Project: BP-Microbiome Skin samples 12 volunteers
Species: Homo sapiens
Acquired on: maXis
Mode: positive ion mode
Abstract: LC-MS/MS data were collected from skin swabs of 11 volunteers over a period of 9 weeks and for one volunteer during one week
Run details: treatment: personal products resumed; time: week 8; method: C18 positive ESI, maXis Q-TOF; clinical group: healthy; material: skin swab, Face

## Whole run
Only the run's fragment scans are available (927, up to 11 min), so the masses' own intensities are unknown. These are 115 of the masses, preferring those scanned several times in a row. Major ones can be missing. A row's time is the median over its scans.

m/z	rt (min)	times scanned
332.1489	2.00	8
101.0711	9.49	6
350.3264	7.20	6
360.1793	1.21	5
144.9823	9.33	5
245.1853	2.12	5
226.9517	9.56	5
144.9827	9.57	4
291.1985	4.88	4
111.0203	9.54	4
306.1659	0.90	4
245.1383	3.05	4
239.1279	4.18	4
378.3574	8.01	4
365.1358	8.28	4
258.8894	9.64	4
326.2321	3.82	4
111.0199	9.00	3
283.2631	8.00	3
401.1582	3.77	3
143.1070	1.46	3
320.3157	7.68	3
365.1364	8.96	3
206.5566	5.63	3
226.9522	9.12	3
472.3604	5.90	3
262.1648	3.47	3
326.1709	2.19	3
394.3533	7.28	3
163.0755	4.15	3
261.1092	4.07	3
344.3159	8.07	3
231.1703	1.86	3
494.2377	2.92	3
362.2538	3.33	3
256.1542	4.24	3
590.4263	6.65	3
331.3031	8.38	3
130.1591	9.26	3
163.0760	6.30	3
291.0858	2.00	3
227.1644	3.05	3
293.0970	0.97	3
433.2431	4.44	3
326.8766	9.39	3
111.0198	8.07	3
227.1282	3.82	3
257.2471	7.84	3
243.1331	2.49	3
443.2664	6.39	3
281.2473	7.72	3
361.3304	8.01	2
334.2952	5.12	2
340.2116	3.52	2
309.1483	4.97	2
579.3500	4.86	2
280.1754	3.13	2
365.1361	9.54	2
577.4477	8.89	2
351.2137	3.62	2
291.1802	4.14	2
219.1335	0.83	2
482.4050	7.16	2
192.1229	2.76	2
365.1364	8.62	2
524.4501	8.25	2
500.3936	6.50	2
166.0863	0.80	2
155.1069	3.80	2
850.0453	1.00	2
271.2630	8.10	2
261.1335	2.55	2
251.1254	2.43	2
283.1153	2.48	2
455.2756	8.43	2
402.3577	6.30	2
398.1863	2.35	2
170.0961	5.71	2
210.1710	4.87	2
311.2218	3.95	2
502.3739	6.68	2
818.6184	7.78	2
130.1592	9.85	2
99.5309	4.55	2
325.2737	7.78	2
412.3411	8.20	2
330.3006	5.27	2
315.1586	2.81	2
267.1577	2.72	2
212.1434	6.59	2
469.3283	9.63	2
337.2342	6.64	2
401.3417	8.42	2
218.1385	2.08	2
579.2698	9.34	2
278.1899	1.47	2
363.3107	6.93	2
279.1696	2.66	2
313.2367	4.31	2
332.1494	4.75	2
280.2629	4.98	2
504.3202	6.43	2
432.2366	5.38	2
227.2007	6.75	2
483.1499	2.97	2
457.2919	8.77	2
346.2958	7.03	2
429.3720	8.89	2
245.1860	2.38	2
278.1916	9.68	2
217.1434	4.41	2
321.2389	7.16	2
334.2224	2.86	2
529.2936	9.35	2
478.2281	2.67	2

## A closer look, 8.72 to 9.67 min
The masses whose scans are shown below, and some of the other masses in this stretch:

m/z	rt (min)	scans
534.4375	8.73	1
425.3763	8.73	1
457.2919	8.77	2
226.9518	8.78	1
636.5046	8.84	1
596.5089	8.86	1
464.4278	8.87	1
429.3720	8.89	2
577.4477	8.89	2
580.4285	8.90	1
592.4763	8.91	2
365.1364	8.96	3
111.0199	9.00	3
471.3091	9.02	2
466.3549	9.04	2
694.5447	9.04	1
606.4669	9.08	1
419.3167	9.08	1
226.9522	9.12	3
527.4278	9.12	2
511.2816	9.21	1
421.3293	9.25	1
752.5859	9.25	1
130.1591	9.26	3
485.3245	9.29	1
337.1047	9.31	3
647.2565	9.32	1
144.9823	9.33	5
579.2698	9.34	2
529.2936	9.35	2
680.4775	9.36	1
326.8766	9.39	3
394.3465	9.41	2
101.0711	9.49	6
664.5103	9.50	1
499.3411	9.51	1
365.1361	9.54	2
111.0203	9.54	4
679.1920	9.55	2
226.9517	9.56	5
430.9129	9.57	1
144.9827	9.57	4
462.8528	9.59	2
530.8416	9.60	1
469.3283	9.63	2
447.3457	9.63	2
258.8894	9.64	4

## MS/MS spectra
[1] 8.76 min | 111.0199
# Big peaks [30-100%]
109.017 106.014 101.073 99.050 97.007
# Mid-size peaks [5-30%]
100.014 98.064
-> Ion formula probably C2H8O3P+. A better scan would help confirm this. Some main peaks are unassigned, so the spectrum may be mixed.

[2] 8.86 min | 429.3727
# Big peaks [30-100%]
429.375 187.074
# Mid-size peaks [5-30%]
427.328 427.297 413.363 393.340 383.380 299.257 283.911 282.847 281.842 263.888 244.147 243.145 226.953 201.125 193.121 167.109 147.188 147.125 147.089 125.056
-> Ion formula probably C29H49O2+. Some main peaks are unassigned, so the spectrum may be mixed.

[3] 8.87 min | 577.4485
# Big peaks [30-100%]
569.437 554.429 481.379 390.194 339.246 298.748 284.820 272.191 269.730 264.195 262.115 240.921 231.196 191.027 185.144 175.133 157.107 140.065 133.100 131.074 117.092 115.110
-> Ion formula probably C35H61O6+. A better scan would help confirm this. Some main peaks are unassigned, so the spectrum may be mixed.

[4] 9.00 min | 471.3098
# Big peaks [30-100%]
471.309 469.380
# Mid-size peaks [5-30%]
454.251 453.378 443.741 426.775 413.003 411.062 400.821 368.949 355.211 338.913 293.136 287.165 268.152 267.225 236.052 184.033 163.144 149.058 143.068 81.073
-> Ion formula C27H44NaO5+; adduct and structure open. Another ion of the same compound would help confirm this.

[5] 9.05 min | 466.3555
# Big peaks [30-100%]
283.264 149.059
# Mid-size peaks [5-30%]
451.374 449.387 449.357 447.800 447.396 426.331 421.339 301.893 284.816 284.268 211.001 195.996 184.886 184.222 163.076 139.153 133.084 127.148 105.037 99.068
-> Ion formula probably C27H48NO5+. A better scan would help confirm this. Confidence 0.70.
Peak formulas, by exact mass:
- 283.264 C18H35O2+ (loss of C9H13NO3)
- 163.076 C10H11O2+
- 149.059 C9H9O2+
- 127.148 C9H19+

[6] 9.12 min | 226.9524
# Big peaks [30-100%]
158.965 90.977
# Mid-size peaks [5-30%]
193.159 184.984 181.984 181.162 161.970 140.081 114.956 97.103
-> Likely salt cluster ion. A better scan would help confirm this. Confidence 0.78.

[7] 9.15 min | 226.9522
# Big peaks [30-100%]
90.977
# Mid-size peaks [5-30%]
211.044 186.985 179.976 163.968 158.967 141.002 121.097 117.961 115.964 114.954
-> Likely salt cluster ion. Confidence 0.80.

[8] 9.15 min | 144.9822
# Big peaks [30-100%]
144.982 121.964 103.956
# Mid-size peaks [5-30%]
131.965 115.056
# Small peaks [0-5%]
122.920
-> Ion formula probably C5H2N2NaS+. A better scan would help confirm this. Some main peaks are unassigned, so the spectrum may be mixed.

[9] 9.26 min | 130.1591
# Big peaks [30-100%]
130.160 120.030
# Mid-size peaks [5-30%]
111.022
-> Ion formula C8H20N+; adduct and structure open. A better scan would help confirm this.

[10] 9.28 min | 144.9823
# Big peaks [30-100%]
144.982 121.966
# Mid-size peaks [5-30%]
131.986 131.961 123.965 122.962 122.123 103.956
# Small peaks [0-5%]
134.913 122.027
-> Likely inorganic or metal-containing ion. Confidence 0.80.

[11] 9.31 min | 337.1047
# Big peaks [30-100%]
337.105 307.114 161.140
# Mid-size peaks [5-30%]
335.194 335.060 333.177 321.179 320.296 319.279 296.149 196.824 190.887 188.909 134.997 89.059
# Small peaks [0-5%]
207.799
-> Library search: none. No confident formula. Fragments with one fitting formula: 161.140 C6H17N4O+, 89.059 C4H9O2+.

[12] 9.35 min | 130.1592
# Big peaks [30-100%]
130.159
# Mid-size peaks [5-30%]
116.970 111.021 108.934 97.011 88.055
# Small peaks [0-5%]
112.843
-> Ion formula probably C8H20N+.

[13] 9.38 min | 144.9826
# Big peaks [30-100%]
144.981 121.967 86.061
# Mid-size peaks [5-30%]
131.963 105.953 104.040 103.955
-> Likely iron adduct ion: FeC3H7NO2+. Confidence 0.95.

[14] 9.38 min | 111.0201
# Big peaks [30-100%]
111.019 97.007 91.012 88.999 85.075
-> Ion formula probably C2H8O3P+. A better scan would help confirm this. Some main peaks are unassigned, so the spectrum may be mixed.

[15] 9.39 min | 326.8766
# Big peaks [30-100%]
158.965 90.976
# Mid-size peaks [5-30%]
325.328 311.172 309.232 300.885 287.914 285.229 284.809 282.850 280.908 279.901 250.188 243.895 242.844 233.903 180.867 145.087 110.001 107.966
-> Likely salt cluster ion: C2H4O4Cl2F3Na3K+. A better scan would help confirm this. Confidence 0.94.

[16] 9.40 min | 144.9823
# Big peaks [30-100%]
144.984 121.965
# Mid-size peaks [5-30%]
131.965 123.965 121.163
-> Likely inorganic or metal-containing ion. Confidence 0.80.

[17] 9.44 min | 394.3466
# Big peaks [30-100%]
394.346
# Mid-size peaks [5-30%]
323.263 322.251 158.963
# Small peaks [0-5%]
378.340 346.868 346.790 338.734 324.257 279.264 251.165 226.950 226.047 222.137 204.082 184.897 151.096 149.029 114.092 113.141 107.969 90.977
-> Ion formula C28H44N+; adduct and structure open. A better scan would help confirm this.

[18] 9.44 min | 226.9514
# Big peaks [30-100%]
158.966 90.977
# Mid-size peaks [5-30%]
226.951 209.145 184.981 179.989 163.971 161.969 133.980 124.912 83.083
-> Likely salt cluster ion. A better scan would help confirm this. Confidence 0.95.

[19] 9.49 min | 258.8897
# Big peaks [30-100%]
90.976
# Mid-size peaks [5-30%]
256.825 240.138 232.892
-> Likely inorganic or metal-containing ion. A better scan would help confirm this. Confidence 0.78.

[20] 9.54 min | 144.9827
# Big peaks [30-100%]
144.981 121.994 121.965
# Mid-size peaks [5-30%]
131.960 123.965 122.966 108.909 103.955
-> Likely iron adduct ion: FeC3H7NO2+. Confidence 0.95.

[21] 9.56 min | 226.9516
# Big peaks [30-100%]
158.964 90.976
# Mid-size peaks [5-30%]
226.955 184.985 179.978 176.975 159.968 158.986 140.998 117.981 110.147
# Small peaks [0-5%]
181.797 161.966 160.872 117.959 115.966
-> Likely salt cluster ion. Confidence 0.80.

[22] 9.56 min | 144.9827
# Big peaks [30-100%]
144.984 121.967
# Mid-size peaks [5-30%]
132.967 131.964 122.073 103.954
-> Ion formula probably C5H2N2NaS+. A better scan would help confirm this. Some main peaks are unassigned, so the spectrum may be mixed.

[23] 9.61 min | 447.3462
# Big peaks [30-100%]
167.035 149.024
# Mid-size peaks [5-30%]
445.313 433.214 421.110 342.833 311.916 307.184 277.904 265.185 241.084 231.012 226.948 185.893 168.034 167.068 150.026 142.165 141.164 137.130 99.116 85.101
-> Ion formula C28H47O4+; adduct and structure open. Confidence 0.99. Class: Benzene and substituted derivatives.
Peak formulas, by exact mass:
- 167.035 C8H7O4+
- 149.024 C8H5O3+
- 141.164 C10H21+
- 99.116 C7H15+
- 85.101 C6H13+

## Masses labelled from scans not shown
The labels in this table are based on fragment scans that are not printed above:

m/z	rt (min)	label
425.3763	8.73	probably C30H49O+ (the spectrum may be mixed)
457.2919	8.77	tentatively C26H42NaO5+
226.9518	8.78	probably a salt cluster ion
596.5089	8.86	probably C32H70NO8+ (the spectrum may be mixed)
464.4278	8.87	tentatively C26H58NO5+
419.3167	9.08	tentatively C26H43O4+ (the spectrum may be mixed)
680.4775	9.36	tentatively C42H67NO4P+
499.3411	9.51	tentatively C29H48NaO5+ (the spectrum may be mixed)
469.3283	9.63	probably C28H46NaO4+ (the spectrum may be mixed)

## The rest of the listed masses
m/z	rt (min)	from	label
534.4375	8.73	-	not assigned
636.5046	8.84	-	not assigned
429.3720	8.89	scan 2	tentatively C29H49O2+ (the spectrum may be mixed)
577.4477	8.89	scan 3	tentatively C35H61O6+ (the spectrum may be mixed)
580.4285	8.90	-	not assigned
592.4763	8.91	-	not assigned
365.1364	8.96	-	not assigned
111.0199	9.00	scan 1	tentatively C2H8O3P+ (the spectrum may be mixed)
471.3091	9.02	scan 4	probably C27H44NaO5+
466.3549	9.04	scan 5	tentatively C27H48NO5+
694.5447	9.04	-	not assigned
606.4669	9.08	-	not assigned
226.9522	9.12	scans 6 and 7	probably a salt cluster ion
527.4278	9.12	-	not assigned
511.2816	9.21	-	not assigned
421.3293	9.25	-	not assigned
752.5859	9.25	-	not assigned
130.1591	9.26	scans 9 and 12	probably C8H20N+
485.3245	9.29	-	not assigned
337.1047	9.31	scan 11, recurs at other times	not assigned (perhaps background, or a peak's tail)
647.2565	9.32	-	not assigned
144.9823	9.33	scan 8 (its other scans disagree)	tentatively C5H2N2NaS+ (the spectrum may be mixed)
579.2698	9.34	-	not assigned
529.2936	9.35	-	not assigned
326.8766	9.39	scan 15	probably a salt cluster ion
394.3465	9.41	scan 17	probably C28H44N+
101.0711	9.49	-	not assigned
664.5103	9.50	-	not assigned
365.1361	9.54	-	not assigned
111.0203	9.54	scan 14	tentatively C2H8O3P+ (the spectrum may be mixed)
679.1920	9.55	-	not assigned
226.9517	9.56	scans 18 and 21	probably a salt cluster ion
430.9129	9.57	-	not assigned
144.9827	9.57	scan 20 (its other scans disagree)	probably an iron adduct ion
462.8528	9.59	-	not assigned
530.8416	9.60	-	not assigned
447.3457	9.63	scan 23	C28H47O4+
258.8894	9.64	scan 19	probably an inorganic or metal-containing ion